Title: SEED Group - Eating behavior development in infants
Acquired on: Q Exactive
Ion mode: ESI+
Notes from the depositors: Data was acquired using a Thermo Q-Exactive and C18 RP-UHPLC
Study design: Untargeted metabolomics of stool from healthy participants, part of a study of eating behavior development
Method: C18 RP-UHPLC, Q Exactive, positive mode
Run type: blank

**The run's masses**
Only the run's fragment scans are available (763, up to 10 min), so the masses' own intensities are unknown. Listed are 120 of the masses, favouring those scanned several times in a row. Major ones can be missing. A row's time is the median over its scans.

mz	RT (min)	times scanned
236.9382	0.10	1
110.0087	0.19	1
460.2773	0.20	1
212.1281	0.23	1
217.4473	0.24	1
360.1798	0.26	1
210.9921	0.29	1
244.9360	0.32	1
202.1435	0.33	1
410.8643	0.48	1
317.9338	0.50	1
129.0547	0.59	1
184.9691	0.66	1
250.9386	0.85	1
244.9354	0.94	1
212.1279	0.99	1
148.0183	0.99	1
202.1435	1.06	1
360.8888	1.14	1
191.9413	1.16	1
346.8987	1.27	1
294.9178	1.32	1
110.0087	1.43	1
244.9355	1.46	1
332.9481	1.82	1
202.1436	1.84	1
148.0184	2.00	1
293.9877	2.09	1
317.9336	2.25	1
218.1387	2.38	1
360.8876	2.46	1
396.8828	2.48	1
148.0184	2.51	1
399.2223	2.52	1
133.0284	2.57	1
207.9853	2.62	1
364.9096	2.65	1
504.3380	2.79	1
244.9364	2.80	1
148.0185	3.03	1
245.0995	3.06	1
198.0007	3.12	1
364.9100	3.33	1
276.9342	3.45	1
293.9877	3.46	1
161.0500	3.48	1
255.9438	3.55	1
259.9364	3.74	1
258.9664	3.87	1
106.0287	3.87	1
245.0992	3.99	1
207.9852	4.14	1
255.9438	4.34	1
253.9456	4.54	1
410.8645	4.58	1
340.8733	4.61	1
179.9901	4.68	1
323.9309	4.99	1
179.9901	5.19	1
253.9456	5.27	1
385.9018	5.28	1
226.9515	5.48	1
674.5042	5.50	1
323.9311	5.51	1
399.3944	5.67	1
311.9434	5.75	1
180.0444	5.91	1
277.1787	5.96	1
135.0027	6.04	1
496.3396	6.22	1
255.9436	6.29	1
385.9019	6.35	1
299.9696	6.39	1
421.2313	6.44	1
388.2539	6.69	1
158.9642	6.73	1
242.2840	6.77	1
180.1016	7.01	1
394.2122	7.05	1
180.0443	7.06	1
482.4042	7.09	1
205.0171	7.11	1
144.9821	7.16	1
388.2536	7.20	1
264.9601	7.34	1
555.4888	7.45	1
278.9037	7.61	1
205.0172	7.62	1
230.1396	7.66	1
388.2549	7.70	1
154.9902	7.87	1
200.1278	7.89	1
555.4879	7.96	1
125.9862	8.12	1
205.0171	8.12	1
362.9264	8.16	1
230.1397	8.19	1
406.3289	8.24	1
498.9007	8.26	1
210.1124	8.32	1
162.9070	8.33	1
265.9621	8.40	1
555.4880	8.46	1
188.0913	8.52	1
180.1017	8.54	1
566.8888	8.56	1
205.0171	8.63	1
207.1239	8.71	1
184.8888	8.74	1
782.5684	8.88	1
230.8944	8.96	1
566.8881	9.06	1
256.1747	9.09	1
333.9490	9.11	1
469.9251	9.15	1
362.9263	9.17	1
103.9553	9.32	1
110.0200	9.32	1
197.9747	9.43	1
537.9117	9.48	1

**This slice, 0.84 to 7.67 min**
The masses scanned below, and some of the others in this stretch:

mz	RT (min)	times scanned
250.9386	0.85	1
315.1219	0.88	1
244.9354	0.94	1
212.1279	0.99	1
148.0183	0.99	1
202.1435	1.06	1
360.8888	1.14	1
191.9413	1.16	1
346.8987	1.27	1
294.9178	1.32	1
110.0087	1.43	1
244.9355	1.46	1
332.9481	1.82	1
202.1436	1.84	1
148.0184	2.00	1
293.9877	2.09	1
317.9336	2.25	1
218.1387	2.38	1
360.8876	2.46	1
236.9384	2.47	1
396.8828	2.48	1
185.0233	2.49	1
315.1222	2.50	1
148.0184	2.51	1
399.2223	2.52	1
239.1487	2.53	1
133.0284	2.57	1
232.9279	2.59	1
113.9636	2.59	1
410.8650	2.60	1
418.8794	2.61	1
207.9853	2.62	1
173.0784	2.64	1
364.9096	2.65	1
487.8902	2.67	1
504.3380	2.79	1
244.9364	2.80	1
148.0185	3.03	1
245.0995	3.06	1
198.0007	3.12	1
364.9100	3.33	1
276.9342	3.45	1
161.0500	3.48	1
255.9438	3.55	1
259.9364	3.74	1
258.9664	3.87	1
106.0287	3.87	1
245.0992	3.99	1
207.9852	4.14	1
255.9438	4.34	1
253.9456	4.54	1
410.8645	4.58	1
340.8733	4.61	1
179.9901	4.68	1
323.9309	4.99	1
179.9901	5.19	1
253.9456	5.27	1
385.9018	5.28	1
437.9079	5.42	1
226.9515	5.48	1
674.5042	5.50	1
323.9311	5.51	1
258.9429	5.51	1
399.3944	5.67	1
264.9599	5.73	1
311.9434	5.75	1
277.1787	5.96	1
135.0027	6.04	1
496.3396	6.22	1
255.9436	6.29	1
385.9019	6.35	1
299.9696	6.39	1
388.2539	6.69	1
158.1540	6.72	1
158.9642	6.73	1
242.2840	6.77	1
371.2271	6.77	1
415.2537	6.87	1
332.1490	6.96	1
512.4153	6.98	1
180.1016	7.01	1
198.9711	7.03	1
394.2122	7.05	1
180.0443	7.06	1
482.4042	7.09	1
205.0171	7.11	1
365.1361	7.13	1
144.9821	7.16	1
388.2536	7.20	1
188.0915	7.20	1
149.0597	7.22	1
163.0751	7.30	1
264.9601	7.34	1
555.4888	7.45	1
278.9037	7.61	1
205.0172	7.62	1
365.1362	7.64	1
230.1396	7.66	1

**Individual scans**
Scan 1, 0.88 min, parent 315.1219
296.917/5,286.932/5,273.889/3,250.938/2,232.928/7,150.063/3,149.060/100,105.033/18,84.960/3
Ion formula C18H19O5+; adduct and structure open. This ion alone may not settle the call.
Peak assignments:
- 149.060 C9H9O2+
- 105.033 C7H5O+

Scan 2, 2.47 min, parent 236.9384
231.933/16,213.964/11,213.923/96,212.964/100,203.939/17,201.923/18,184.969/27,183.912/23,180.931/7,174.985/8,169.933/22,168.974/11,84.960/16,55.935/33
Likely inorganic or metal-containing ion.

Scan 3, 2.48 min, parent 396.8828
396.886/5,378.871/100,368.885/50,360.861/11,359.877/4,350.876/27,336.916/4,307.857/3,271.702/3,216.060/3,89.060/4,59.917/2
Likely inorganic or metal-containing ion.

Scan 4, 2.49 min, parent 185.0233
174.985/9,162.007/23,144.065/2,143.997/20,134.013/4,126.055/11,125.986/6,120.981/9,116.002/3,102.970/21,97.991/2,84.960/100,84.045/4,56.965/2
Likely calcium adduct ion: CaC5H9N2O3+.

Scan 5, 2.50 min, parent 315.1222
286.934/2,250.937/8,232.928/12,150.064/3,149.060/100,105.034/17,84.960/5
Best ion formula, uncertain: C18H19O5+. This ion alone may not settle the call.
Peak assignments:
- 149.060 C9H9O2+
- 105.034 C7H5O+

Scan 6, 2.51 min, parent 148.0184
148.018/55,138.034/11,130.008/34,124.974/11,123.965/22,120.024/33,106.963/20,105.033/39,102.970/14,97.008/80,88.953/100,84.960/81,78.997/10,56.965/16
Mass differences fit H2O to 130.008, CO to 120.024. No confident formula. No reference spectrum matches.

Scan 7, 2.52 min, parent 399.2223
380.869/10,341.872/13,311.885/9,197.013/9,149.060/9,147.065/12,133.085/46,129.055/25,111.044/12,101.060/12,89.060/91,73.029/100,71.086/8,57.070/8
C17H35O10+; most likely C17H34O10 as [M+H]+. No structure assigned.
Possible structures for C17H34O10 [M+H]+ (probability):
- O=COCCOCCOCCOCCOCCOCCOCCOCCO (in silico), p=0.17
- O=C(O)CCOCCOCCOCCOCCOCCOCCOCCO, p=0.15
- none of these, p=0.68
Peak assignments:
- 149.060 C9H9O2+
- 147.065 C6H11O4+
- 133.085 C6H13O3+
- 129.055 C6H9O3+
- 111.044 C6H7O2+
- 101.060 C5H9O2+
- 89.060 C4H9O2+
- 73.029 C3H5O2+
- 71.086 C5H11+
- 57.070 C4H9+

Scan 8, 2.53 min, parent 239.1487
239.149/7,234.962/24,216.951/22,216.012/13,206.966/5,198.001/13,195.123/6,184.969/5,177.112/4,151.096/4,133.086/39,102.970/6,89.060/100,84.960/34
Likely pentaethylene glycol, OCCOCCOCCOCCOCCO (C10H22O6, [M+H]+). Likely class: Organooxygen compounds.
Possible structures for C10H22O6 [M+H]+ (probability):
- pentaethylene glycol, OCCOCCOCCOCCOCCO, p=0.87
- none of these, p=0.13
Peak assignments:
- 239.149 C10H23O6+ (precursor)
- 195.123 C8H19O5+
- 133.086 C6H13O3+ from *CCOCCOCCO
- 89.060 C4H9O2+ from *CCOCCO

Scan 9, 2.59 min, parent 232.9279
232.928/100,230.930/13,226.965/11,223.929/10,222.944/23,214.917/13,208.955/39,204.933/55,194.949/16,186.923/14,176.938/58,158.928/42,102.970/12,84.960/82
Likely inorganic or metal-containing ion.

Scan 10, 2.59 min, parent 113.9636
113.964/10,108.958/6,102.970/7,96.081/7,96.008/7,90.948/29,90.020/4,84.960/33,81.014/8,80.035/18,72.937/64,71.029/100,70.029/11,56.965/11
Likely iron adduct ion: FeC2H4NO+. A better scan would help confirm this.

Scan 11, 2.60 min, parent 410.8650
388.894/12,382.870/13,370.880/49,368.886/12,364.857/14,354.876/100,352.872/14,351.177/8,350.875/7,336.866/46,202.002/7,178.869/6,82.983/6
Likely inorganic or metal-containing ion.

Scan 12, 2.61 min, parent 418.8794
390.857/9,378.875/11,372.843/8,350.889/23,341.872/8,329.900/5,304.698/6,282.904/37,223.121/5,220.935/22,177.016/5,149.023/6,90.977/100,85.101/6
Likely inorganic or metal-containing ion.

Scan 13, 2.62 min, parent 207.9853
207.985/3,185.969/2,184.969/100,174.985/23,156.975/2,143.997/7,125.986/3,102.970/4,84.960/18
Likely inorganic or metal-containing ion.

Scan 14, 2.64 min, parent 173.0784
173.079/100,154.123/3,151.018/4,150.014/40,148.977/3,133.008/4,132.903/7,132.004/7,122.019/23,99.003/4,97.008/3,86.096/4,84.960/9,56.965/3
Best ion formula, uncertain: C6H14NaO4+. This spectrum alone may not be enough to confirm it.

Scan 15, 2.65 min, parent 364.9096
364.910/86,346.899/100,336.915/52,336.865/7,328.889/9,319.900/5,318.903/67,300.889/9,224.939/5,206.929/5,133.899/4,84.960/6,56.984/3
Likely inorganic or metal-containing ion.

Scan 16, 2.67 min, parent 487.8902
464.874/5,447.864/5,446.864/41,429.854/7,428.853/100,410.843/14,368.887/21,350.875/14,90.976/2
Likely inorganic or metal-containing ion.

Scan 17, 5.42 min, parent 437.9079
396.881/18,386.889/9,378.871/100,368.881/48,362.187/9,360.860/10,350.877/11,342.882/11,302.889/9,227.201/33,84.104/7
Likely inorganic or metal-containing ion.

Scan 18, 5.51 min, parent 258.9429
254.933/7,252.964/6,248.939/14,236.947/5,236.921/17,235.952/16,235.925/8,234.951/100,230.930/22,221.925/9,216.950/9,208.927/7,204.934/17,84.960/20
Likely inorganic or metal-containing ion.

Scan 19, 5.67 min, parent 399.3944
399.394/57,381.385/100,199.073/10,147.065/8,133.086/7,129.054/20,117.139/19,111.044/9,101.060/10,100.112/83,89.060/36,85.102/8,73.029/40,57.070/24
C24H51N2O2+; most likely C24H50N2O2 as [M+H]+. No structure assigned. Likely class: Fatty Acyls.
Possible structures for C24H50N2O2 [M+H]+ (probability):
- N-(6-aminohexyl)-12-hydroxyoctadecanamide, CCCCCCC(O)CCCCCCCCCCC(=O)NCCCCCCN, p=0.18
- CCCCCCCCCCCCCCCC(O)CC(=O)NCCCCCCN (in silico), p=0.03
- none of these, p=0.79
Peak assignments:
- 399.394 C24H51N2O2+ (precursor)
- 381.385 C24H49N2O+
- 117.139 C6H17N2+
- 111.044 C6H7O2+
- 101.060 C5H9O2+
- 100.112 C6H14N+
- 85.102 C6H13+
- 73.029 C3H5O2+
- 57.070 C4H9+

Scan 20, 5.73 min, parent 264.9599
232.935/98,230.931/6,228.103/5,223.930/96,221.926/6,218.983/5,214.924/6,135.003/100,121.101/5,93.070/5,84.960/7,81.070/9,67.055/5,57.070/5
Mass differences fit CH4O to 232.935. Small ions: 57.070 C4H9+. No confident formula. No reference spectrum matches.

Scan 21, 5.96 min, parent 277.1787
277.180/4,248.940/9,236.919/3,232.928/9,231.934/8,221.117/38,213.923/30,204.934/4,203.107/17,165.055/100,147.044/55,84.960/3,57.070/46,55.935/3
C17H25O3+; most likely C17H24O3 as [M+H]+. No structure assigned. Likely class: Cinnamic acids and derivatives.
Possible structures for C17H24O3 [M+H]+ (probability):
- 3,5-Di-tert-butyl-4-hydroxycinnamic acid, (E)-, CC(C)(C)c1cc(C=CC(=O)O)cc(C(C)(C)C)c1O, p=0.55
- 6,8-ditert-butyl-2-hydroxy-2,3-dihydrochromen-4-one, CC(C)(C)c1cc2c(c(C(C)(C)C)c1)OC(O)CC2=O, p=0.04
- none of these, p=0.41
Peak assignments:
- 277.180 C17H25O3+ (precursor)
- 221.117 C13H17O3+
- 203.107 C13H15O2+
- 165.055 C9H9O3+
- 147.044 C9H7O2+
- 57.070 C4H9+

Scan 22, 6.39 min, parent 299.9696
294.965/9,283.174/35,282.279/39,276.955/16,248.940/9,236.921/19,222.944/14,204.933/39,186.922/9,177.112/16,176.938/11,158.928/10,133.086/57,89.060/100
Small ions: 89.060 C4H9O2+. Possible markers: 89.060 (polyethylene glycol unit). No confident formula. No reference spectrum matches.

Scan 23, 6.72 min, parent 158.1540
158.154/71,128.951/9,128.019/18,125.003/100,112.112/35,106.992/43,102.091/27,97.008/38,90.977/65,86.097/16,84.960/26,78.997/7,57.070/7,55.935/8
Best ion formula, uncertain: C9H20NO+. This spectrum alone may not be enough to confirm it. Some main peaks are unassigned, so the spectrum may be mixed.

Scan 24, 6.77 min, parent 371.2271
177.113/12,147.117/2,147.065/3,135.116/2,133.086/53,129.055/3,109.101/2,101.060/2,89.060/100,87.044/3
[M+H]+ of C16H34O9: Octaethylene glycol, OCCOCCOCCOCCOCCOCCOCCOCCO. Likely class: Organooxygen compounds.
Possible structures for C16H34O9 [M+H]+ (probability):
- Octaethylene glycol, OCCOCCOCCOCCOCCOCCOCCOCCO, p=0.91
- none of these, p=0.09
Peak assignments:
- 177.113 C8H17O4+ from *CCOCCOCCOCCO
- 133.086 C6H13O3+ from *CCOCCOCCO
- 89.060 C4H9O2+ from *CCOCCO

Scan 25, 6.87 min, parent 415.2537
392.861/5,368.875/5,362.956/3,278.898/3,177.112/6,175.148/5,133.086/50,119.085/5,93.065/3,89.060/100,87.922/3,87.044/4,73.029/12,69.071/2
Tentatively Nonaethylene glycol, OCCOCCOCCOCCOCCOCCOCCOCCOCCO (C18H38O10, [M+H]+). Likely class: Organooxygen compounds.
Possible structures for C18H38O10 [M+H]+ (probability):
- Nonaethylene glycol, OCCOCCOCCOCCOCCOCCOCCOCCOCCO, p=0.60
- none of these, p=0.40
Peak assignments:
- 177.112 C8H17O4+
- 175.148 C13H19+
- 133.086 C6H13O3+
- 119.085 C9H11+
- 89.060 C4H9O2+
- 73.029 C3H5O2+

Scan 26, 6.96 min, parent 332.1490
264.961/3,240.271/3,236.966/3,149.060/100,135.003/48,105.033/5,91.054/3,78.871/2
Tentatively Diethylene glycol dibenzoate, O=C(OCCOCCOC(=O)c1ccccc1)c1ccccc1 (C18H18O5, [M+NH4]+). Likely class: Benzene and substituted derivatives.
Possible structures for C18H18O5 [M+NH4]+ (probability):
- Diethylene glycol dibenzoate, O=C(OCCOCCOC(=O)c1ccccc1)c1ccccc1, p=0.68
- none of these, p=0.32
Peak assignments:
- 149.060 C9H9O2+
- 105.033 C7H5O+

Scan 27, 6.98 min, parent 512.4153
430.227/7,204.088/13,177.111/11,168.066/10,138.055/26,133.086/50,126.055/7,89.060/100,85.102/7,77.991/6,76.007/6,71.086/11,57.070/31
Ion formula C26H58NO8+; adduct and structure open. Likely class: Organooxygen compounds.
Peak assignments:
- 204.088 C8H14NO5+
- 177.111 C8H17O4+
- 168.066 C8H10NO3+
- 133.086 C6H13O3+
- 89.060 C4H9O2+
- 85.102 C6H13+
- 71.086 C5H11+
- 57.070 C4H9+

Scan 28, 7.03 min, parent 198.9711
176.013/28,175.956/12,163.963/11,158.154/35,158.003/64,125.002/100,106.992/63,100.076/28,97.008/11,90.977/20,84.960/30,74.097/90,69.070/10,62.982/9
No confident formula. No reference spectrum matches.

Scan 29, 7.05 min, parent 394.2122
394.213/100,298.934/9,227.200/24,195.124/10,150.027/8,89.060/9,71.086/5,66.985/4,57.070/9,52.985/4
Small ions: 89.060 C4H9O2+, 71.086 C5H11+, 57.070 C4H9+. Possible markers: 89.060 (polyethylene glycol unit). No confident formula. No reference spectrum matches.

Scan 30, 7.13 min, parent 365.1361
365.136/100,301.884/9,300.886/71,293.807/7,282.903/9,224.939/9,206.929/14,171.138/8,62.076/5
Ion formula C20H22NaO5+; adduct and structure open. This ion alone may not settle the call.

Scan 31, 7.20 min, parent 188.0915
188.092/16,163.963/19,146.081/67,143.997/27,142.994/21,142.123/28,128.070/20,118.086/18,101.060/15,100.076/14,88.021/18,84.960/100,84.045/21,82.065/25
Best ion formula, uncertain: C8H14NO4+. Some main peaks are unassigned, so the spectrum may be mixed.

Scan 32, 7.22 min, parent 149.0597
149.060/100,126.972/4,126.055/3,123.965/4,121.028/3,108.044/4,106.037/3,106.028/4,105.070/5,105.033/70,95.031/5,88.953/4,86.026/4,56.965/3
Ion formula C9H9O2+; adduct and structure open. May be an in-source fragment.
Peak assignments:
- 149.060 C9H9O2+ (precursor)
- 121.028 C7H5O2+
- 105.070 C8H9+
- 105.033 C7H5O+

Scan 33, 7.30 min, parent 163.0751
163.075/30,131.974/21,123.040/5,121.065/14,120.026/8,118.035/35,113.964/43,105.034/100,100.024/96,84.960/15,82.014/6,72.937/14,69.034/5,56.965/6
Best ion formula, uncertain: C10H11O2+. Some main peaks are unassigned, so the spectrum may be mixed.

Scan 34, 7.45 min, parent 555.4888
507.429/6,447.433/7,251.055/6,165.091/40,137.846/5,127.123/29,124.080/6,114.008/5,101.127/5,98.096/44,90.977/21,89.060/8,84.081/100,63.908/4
Best ion formula, uncertain: C36H63N2O2+.
Peak assignments:
- 507.429 C34H55N2O+
- 447.433 C29H55N2O+
- 165.091 C10H13O2+
- 127.123 C7H15N2+
- 98.096 C6H12N+
- 84.081 C5H10N+

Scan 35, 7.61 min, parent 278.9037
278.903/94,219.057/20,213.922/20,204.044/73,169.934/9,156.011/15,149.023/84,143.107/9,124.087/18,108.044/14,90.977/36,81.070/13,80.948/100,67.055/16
Likely inorganic or metal-containing ion. A better scan would help confirm this.

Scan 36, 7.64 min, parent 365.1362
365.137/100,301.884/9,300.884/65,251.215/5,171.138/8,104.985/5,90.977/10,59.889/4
Ion formula C20H22NaO5+; adduct and structure open. This ion alone may not settle the call.

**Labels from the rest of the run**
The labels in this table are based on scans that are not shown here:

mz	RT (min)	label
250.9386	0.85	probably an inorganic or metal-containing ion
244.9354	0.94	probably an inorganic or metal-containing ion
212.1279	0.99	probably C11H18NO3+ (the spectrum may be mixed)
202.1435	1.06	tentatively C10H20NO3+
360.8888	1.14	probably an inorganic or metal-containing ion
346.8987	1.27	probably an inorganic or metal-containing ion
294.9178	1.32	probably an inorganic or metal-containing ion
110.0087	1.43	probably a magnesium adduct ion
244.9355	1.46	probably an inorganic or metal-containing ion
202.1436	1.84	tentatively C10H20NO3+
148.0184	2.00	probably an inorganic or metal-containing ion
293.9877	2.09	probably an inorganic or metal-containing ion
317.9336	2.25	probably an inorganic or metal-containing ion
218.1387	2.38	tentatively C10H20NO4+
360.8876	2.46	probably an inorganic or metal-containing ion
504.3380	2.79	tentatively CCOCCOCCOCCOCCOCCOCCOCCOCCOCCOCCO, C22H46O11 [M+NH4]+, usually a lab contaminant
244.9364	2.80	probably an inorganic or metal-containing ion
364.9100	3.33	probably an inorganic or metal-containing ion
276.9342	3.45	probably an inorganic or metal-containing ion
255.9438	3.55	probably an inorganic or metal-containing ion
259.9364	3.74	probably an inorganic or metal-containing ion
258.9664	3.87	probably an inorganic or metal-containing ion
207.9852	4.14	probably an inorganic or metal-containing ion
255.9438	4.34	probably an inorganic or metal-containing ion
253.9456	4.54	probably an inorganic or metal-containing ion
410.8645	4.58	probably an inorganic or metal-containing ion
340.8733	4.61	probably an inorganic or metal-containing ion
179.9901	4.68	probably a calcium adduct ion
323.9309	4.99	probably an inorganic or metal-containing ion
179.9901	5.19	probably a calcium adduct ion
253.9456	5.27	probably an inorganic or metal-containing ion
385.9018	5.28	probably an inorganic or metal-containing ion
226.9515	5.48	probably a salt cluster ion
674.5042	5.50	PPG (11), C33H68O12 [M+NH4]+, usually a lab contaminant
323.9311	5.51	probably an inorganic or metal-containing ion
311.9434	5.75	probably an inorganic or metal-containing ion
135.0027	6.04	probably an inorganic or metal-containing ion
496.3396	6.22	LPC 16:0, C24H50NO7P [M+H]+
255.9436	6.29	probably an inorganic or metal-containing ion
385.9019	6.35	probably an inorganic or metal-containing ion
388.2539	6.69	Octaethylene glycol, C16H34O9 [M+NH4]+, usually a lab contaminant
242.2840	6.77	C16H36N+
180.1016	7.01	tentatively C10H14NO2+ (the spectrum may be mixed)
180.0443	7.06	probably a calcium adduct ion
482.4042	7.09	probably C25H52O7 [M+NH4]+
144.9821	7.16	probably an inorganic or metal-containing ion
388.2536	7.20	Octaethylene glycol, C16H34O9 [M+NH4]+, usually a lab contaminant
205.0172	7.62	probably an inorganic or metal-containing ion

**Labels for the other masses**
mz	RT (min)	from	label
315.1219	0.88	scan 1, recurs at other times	probably C18H19O5+ (perhaps background, or a peak's tail)
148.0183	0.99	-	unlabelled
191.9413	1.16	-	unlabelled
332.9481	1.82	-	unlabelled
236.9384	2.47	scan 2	probably an inorganic or metal-containing ion
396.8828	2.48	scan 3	probably an inorganic or metal-containing ion
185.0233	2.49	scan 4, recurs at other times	probably a calcium adduct ion (perhaps background, or a peak's tail)
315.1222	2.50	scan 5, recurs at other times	tentatively C18H19O5+ (perhaps background, or a peak's tail)
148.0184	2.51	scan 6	unlabelled
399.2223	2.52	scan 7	probably C17H34O10 [M+H]+
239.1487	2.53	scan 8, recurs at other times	likely pentaethylene glycol, C10H22O6 [M+H]+, usually a lab contaminant (perhaps background, or a peak's tail)
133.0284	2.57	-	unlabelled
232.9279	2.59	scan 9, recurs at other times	probably an inorganic or metal-containing ion (perhaps background, or a peak's tail)
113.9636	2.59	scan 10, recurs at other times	probably an iron adduct ion (perhaps background, or a peak's tail)
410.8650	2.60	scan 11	probably an inorganic or metal-containing ion
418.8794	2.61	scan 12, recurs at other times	probably an inorganic or metal-containing ion (perhaps background, or a peak's tail)
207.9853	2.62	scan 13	probably an inorganic or metal-containing ion
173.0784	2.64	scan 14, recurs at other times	tentatively C6H14NaO4+ (perhaps background, or a peak's tail)
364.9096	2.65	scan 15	probably an inorganic or metal-containing ion
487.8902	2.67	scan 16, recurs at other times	probably an inorganic or metal-containing ion (perhaps background, or a peak's tail)
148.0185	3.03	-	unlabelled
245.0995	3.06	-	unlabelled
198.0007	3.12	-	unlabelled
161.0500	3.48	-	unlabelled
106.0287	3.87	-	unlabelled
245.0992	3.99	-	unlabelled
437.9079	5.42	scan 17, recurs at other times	probably an inorganic or metal-containing ion (perhaps background, or a peak's tail)
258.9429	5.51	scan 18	probably an inorganic or metal-containing ion
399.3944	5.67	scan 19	probably C24H50N2O2 [M+H]+
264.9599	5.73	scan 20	unlabelled
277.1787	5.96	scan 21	probably C17H24O3 [M+H]+
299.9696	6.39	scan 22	unlabelled
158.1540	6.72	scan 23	tentatively C9H20NO+ (the spectrum may be mixed)
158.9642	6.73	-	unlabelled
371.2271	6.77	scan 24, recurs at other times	Octaethylene glycol, C16H34O9 [M+H]+, usually a lab contaminant (perhaps background, or a peak's tail)
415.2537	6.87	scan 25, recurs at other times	tentatively Nonaethylene glycol, C18H38O10 [M+H]+, usually a lab contaminant (perhaps background, or a peak's tail)
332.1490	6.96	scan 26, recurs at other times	tentatively Diethylene glycol dibenzoate, C18H18O5 [M+NH4]+, usually a lab contaminant (perhaps background, or a peak's tail)
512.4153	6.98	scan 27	C26H58NO8+
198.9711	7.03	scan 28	unlabelled
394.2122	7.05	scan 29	unlabelled
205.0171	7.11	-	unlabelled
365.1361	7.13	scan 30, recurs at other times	probably C20H22NaO5+ (perhaps background, or a peak's tail)
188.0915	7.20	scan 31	tentatively C8H14NO4+ (the spectrum may be mixed)
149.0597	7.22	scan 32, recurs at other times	C9H9O2+ (perhaps background, or a peak's tail)
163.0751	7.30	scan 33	tentatively C10H11O2+ (the spectrum may be mixed)
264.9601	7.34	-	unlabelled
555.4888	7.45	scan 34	tentatively C36H63N2O2+
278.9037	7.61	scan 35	probably an inorganic or metal-containing ion
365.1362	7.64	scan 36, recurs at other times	probably C20H22NaO5+ (perhaps background, or a peak's tail)
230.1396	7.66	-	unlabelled